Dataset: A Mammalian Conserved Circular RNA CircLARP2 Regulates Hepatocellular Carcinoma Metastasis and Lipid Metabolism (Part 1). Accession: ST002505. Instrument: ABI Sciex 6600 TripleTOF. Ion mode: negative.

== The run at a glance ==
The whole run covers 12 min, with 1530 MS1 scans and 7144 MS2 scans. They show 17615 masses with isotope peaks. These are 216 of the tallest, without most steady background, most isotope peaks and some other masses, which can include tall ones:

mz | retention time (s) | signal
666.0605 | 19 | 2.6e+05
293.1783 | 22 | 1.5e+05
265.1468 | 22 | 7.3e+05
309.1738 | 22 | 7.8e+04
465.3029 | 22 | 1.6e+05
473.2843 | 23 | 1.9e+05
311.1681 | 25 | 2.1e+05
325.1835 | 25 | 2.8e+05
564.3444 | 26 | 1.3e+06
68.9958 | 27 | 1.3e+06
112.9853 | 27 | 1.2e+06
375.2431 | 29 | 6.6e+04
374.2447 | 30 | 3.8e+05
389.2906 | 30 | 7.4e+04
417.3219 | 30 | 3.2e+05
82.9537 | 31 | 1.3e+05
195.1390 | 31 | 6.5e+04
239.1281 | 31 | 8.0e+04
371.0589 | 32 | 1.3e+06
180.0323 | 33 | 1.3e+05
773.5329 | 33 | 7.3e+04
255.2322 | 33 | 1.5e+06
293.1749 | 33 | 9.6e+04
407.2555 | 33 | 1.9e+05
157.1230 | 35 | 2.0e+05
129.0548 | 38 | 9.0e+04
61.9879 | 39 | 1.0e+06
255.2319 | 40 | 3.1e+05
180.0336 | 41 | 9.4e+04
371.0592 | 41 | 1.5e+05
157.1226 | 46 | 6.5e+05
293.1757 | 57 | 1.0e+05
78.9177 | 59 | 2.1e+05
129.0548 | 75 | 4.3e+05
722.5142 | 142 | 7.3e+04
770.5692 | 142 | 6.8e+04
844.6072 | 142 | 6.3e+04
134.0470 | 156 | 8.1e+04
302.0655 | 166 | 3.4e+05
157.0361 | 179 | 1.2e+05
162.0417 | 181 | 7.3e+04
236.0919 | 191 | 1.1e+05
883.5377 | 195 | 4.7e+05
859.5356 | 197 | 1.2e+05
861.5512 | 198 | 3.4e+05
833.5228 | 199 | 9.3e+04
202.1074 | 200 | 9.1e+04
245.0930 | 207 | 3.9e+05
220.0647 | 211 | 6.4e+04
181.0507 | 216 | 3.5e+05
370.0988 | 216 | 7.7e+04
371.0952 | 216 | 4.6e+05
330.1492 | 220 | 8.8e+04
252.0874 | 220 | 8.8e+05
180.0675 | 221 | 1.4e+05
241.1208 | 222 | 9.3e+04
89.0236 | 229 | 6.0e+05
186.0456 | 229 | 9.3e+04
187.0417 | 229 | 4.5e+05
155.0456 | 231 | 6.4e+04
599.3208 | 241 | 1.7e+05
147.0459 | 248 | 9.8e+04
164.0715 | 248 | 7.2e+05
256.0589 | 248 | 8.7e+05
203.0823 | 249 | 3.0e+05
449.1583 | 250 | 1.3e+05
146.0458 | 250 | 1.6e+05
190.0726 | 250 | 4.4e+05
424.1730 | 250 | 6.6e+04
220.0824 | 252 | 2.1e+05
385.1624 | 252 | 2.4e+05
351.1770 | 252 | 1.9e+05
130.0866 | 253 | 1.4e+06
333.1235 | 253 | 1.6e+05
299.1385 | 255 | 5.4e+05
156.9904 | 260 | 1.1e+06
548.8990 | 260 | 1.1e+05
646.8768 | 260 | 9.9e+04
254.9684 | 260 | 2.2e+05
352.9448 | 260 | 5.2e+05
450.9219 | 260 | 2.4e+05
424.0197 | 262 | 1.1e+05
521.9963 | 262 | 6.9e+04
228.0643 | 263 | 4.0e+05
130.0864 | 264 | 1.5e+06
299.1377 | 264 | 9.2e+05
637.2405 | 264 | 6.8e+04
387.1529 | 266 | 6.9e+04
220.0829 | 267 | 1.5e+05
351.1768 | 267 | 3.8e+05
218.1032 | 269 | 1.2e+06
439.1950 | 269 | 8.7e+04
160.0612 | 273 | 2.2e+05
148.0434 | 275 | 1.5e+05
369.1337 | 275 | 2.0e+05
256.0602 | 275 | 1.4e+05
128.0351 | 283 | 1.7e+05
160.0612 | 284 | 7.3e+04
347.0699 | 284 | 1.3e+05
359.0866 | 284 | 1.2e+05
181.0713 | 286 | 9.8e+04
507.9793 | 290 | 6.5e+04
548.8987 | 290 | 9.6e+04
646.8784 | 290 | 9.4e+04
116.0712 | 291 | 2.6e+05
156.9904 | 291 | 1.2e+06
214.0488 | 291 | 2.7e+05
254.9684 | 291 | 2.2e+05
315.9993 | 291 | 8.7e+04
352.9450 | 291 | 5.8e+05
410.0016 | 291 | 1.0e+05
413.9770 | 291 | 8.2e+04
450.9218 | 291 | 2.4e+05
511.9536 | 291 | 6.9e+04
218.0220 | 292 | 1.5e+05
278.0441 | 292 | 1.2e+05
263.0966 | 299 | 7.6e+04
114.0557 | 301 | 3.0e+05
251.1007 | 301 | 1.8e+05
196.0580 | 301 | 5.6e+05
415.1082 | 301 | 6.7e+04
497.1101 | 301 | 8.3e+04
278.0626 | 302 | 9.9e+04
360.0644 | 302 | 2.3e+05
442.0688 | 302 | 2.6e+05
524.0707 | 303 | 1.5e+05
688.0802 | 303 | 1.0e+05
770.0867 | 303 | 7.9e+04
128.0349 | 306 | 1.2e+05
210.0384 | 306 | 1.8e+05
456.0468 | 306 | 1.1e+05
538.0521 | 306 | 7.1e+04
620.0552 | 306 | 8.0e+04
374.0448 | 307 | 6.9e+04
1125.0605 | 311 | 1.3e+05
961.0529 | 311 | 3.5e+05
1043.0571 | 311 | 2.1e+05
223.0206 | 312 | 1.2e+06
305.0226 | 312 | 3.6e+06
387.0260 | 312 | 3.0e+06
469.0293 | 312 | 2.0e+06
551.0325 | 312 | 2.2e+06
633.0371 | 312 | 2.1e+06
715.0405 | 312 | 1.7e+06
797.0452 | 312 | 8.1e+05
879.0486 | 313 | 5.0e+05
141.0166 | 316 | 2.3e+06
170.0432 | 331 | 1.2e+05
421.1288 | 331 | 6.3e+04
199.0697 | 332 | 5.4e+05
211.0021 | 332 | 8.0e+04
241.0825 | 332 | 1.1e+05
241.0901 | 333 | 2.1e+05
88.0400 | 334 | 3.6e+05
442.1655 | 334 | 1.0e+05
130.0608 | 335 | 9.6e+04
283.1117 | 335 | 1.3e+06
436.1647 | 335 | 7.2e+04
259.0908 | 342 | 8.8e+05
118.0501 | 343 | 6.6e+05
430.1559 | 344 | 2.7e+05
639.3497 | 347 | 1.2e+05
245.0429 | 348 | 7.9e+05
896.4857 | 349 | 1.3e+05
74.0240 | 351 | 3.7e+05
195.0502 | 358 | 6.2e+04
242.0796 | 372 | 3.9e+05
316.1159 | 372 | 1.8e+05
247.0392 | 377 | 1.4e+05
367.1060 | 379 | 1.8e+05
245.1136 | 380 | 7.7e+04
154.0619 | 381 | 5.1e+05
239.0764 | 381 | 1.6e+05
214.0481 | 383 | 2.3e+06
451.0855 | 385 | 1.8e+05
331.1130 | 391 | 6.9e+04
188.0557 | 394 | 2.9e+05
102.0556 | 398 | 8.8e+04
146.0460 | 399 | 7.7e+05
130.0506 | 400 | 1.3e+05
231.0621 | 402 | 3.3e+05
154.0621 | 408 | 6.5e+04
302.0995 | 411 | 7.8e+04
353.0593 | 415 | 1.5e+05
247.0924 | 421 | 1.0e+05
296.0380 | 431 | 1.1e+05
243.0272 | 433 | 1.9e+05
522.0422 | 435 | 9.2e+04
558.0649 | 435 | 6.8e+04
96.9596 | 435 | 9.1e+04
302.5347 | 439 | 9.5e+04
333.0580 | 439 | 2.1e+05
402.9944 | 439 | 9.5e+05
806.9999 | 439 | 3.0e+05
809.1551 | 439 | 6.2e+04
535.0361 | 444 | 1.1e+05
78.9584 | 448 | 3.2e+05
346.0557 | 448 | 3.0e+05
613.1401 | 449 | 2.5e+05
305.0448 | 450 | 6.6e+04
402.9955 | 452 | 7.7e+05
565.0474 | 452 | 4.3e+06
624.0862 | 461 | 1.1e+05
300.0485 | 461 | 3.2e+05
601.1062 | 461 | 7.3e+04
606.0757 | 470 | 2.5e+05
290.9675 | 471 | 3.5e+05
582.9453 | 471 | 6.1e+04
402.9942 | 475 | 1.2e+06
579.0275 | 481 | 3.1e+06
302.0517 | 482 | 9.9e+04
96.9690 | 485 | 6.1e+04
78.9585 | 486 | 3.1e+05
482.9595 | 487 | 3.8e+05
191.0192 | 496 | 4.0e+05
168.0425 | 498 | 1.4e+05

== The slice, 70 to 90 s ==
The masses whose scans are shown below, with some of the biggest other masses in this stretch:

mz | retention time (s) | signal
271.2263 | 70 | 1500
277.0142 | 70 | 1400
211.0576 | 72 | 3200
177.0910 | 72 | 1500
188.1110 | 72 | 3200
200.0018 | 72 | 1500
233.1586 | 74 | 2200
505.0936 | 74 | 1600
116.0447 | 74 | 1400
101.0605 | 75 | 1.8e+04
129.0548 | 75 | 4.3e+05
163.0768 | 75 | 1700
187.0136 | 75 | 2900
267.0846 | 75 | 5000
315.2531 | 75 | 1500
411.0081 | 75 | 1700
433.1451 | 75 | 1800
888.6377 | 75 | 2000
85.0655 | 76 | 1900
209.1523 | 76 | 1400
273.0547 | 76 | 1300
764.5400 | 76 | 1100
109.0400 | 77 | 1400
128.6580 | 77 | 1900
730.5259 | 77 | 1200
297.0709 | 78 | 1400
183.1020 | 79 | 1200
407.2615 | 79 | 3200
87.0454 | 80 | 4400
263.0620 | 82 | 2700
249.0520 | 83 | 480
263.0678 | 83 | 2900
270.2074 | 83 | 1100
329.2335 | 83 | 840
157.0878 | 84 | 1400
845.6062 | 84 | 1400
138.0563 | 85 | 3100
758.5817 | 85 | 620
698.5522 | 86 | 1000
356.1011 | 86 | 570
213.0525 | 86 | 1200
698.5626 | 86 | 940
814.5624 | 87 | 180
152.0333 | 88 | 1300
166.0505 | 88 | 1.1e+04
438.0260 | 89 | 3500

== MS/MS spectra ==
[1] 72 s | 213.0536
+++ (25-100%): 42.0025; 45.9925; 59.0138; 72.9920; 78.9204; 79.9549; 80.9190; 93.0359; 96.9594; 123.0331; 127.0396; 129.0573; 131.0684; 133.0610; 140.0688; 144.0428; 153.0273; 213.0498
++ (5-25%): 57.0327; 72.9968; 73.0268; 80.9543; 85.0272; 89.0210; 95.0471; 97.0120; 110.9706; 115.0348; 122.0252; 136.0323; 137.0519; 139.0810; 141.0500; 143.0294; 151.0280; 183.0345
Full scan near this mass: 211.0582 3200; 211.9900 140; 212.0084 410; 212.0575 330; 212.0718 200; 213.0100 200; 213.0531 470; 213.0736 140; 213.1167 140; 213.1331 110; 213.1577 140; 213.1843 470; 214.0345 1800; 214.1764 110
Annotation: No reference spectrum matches. No formula scored well. Low-mass fragments fit 72.9920 C2HO3-, 59.0138 C2H3O2-. The spectrum may be mixed.

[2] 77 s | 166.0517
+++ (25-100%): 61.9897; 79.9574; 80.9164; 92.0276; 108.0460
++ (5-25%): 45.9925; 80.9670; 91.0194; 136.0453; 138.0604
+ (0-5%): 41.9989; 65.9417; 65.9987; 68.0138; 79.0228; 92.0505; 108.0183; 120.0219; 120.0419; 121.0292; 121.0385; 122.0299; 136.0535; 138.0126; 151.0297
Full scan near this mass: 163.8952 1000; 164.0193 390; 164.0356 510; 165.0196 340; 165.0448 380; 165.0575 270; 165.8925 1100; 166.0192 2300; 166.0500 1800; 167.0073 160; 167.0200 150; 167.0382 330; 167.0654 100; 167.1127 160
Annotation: Best ion formula, uncertain: C8H8NO3-. The spectrum may be mixed.

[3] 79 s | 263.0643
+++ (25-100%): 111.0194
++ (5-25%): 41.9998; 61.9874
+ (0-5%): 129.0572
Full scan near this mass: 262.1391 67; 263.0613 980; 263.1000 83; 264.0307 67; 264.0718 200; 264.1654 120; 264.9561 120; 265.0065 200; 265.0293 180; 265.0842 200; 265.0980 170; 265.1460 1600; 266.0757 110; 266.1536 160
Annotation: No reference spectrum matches. Ranked ion formulas (unconfirmed): C10H10F3N2O3-, score 0.25. Low-mass fragments fit 111.0194 C4H3N2O2-.

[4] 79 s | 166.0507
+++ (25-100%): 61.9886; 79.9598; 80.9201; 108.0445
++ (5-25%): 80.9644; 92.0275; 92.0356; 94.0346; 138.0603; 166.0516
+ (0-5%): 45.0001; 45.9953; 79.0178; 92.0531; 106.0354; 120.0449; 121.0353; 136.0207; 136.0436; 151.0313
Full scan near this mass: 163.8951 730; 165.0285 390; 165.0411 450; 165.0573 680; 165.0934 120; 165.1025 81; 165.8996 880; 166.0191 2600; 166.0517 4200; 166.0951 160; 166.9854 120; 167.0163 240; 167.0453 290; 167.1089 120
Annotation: Best ion formula, uncertain: C8H8NO3-. This spectrum alone may not be enough to confirm it. Confidence 0.62.
Fragment ions: 166.0516 precursor | 120.0449 C7H6NO- | 108.0445 C6H6NO- | 79.0178 C5H3O-

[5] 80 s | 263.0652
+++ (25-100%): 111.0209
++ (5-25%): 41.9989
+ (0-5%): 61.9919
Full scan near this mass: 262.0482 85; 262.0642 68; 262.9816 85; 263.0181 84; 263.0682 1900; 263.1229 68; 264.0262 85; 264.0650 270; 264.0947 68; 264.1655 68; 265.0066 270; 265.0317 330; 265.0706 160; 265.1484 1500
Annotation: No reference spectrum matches. Ranked ion formulas (unconfirmed): C10H10F3N2O3-, score 0.30.

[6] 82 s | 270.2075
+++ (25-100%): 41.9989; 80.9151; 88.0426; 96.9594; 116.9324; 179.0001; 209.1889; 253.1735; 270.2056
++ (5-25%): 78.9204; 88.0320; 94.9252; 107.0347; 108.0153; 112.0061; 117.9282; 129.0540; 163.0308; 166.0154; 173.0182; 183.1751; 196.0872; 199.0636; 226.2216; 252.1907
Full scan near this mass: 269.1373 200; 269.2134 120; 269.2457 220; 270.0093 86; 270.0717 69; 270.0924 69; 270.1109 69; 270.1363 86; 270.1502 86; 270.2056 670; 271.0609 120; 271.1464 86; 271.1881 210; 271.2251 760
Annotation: Best ion formula, uncertain: C15H28NO3-. This scan alone may not settle the call. Some main peaks are unassigned, so the spectrum may be mixed.

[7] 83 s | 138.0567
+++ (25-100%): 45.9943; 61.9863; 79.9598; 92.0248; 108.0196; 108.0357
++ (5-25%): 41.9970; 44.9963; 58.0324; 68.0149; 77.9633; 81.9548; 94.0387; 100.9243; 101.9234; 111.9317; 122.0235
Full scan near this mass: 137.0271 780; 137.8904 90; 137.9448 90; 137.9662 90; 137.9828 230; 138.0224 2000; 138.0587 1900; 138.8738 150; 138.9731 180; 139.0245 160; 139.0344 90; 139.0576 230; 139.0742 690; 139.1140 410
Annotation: The ion is C7H8NO2-. This scan alone may not settle the call. Some main peaks are unassigned, so the spectrum may be mixed. The spectrum may be mixed.

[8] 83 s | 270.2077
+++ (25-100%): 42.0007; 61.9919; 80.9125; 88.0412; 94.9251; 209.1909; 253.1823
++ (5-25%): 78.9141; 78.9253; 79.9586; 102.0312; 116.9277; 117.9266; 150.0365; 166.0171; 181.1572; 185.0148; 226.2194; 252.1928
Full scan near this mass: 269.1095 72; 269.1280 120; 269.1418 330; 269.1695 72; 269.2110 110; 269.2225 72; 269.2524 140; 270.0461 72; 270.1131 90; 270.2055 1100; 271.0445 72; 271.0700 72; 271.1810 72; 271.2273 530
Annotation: Best ion formula, uncertain: C15H28NO3-. Some main peaks are unassigned, so the spectrum may be mixed.

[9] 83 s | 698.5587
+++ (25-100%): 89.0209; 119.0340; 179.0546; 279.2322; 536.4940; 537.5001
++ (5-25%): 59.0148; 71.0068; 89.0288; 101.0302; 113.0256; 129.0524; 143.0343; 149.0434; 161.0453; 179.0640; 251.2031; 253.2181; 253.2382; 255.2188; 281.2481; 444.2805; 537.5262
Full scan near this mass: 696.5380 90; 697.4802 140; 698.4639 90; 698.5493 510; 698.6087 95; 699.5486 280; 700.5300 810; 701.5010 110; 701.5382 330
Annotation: Ion C40H76NO8-, likely [M-H]- of C40H77NO8; structure open. Confidence 0.89. Class: Sphingolipids.
Fragment ions: 537.5262 C35H69O3- | 536.4940 C38H64O-• | 281.2481 C18H33O2- | 279.2322 C18H31O2- | 253.2181 C16H29O2- | 251.2031 C16H27O2- | 179.0546 C6H11O6- | 161.0453 C6H9O5- | 143.0343 C6H7O4- | 119.0340 C4H7O4- | 113.0256 C5H5O3- | 59.0148 C2H3O2-

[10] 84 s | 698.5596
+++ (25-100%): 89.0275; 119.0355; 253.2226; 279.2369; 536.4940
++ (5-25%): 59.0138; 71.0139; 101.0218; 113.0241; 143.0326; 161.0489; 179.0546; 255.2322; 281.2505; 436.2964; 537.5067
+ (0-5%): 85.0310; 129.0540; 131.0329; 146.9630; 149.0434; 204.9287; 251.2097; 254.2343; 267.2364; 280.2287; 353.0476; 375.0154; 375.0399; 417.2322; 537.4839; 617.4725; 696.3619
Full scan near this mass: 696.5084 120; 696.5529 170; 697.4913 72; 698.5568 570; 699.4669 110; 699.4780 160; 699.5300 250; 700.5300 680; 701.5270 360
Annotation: Likely the lipid HexCer 34:1;O2 (C40H77NO8, [M-H]-). Confidence 0.75.
Fragment ions: 537.5067 C38H65O- | 536.4940 C38H64O-• | 281.2505 C18H33O2- | 255.2322 C16H31O2- | 179.0546 C6H11O6- | 119.0355 C4H7O4- | 113.0241 C5H5O3- | 71.0139 C3H3O2- | 59.0138 C2H3O2-

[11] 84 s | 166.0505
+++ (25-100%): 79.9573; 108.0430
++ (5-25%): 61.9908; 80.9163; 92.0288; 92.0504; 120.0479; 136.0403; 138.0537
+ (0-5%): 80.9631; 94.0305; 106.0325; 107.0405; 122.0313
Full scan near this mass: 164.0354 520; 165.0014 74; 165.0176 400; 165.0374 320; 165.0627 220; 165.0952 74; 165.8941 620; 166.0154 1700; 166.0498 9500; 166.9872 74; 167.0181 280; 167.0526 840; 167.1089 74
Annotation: The ion is C8H8NO3-. This scan alone may not settle the call. Some main peaks are unassigned, so the spectrum may be mixed.

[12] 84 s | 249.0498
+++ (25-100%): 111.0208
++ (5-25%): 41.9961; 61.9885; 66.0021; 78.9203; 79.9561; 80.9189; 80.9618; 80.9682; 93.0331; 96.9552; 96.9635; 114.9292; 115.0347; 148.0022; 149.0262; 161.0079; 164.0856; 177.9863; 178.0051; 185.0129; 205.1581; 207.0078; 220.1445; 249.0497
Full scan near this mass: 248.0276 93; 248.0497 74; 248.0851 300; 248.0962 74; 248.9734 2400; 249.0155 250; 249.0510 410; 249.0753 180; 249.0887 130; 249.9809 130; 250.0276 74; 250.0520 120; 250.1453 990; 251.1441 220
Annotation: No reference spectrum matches. No formula scored well. The spectrum may be mixed.

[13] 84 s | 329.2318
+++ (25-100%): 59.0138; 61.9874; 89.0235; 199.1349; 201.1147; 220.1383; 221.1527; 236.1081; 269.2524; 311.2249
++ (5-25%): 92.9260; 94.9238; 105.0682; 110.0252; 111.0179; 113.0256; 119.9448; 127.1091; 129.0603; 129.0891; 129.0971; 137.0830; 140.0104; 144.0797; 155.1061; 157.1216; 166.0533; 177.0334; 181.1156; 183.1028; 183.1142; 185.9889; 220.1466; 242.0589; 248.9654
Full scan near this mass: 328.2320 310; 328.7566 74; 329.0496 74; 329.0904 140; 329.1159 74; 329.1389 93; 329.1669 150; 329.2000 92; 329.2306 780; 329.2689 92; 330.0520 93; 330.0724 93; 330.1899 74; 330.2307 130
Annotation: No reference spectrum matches. No formula scored well. Low-mass fragments fit 113.0256 C5H5O3-, 110.0252 C5H4NO2-, 89.0235 C3H5O3-, 59.0138 C2H3O2-. The spectrum may be mixed.

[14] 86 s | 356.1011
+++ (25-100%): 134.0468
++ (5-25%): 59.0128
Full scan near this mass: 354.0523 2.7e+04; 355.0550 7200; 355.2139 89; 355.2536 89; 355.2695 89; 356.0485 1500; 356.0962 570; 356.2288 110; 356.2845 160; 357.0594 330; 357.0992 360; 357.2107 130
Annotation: Likely 5'-methylthioadenosine, CSCC1OC(n2cnc3c(N)ncnc32)C(O)C1O (C11H15N5O3S, [M+CH3COO]-). Confidence 0.81.
Structure candidates for C11H15N5O3S [M+CH3COO]-, most likely first: 5'-methylthioadenosine, CSCC1OC(n2cnc3c(N)ncnc32)C(O)C1O 0.81 | other 0.19

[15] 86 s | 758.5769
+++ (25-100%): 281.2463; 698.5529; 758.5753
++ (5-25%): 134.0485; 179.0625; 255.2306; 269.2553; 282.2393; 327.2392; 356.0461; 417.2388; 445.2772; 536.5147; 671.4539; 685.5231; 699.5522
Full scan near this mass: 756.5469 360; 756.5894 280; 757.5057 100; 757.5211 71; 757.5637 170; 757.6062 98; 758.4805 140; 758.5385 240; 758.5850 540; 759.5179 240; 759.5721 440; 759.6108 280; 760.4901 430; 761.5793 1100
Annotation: Best ion formula, uncertain: C42H80NO10-. Confidence 0.82.
Fragment ions: 758.5753 precursor | 698.5529 C40H76NO8- | 685.5231 C39H73O9- | 445.2772 C23H41O8- | 281.2463 C18H33O2-

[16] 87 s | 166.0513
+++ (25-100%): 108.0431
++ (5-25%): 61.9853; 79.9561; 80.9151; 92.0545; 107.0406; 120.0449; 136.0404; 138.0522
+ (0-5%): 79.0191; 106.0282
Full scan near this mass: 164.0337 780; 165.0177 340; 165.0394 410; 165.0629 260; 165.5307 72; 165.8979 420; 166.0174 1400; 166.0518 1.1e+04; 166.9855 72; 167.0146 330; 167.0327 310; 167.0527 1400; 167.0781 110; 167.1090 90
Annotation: The ion is C8H8NO3-. This scan alone may not settle the call. Some main peaks are unassigned, so the spectrum may be mixed.

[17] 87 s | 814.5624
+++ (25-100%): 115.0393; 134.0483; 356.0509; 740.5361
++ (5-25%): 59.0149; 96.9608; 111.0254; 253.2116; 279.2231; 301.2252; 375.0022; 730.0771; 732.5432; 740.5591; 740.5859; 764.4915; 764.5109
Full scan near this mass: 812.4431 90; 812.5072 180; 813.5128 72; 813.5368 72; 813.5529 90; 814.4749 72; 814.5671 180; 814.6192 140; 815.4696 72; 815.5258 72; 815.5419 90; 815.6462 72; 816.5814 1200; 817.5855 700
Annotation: Best ion formula, uncertain: C44H81NO10P-. Confidence 0.90. Class: Glycerophospholipids. This scan alone may not settle the call. The spectrum may be mixed.
Fragment ions: 740.5591 C42H79NO7P- | 115.0393 C5H7O3- | 59.0149 C2H3O2-

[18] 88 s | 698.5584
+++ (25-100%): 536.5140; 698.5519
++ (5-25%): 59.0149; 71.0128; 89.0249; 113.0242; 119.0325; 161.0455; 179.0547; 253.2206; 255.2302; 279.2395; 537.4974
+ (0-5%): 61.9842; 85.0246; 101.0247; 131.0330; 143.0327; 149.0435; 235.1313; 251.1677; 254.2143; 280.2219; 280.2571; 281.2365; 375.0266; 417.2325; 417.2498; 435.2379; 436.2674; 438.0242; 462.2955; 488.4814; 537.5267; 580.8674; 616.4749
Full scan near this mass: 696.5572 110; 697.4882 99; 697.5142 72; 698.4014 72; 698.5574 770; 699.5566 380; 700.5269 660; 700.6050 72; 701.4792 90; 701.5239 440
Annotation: Likely the lipid HexCer 34:1;O2 (C40H77NO8, [M-H]-). Confidence 0.75.
Fragment ions: 698.5519 precursor | 616.4749 C34H66NO8- | 537.5267 C35H69O3- | 488.4814 C33H62NO- | 417.2498 C21H37O8- | 254.2143 C15H28NO2- | 179.0547 C6H11O6- | 161.0455 C6H9O5- | 113.0242 C5H5O3- | 101.0247 C4H5O3- | 89.0249 C3H5O3- | 71.0128 C3H3O2- | 59.0149 C2H3O2-

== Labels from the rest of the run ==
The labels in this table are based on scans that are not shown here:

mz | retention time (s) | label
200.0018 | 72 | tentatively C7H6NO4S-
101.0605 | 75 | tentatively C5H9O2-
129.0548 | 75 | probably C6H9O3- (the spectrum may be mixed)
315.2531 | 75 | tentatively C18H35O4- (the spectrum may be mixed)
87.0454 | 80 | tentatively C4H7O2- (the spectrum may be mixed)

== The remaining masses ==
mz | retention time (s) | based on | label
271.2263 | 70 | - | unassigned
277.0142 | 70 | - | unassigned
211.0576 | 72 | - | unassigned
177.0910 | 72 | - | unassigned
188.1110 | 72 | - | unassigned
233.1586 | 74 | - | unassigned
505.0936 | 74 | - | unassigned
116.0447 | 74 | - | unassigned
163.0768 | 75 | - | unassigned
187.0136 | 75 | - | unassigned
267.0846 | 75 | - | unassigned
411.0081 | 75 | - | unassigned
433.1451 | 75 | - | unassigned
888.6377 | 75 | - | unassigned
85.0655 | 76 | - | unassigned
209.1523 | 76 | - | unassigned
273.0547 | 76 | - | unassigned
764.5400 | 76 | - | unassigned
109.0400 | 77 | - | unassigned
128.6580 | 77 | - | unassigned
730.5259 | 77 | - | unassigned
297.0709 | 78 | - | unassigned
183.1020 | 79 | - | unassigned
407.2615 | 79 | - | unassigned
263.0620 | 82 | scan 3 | unassigned
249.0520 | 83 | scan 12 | unassigned
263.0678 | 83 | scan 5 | unassigned
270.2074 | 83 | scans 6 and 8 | tentatively C15H28NO3- (the spectrum may be mixed)
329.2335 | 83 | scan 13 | unassigned
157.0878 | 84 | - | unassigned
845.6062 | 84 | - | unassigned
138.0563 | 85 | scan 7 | probably C7H8NO2- (the spectrum may be mixed)
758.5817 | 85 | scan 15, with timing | probably [M+CH3COO]- of the molecule that gives 698.5626 (likely HexCer 34:1;O2)
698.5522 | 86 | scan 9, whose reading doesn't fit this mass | unassigned
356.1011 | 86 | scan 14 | likely 5'-methylthioadenosine, C11H15N5O3S [M+CH3COO]-
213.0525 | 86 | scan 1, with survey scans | probably an isotope peak of 211.0576
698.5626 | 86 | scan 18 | likely HexCer 34:1;O2, C40H77NO8 [M-H]-
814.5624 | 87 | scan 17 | tentatively C44H81NO10P- (the spectrum may be mixed)
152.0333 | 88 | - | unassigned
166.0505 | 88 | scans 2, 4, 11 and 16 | tentatively C8H8NO3- (the spectrum may be mixed)
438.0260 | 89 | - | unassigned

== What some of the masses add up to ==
- At 86 s, 2 masses probably come from one molecule, likely HexCer 34:1;O2 (C40H77NO8): 698.5626 [M-H]- and 758.5817 [M+CH3COO]-.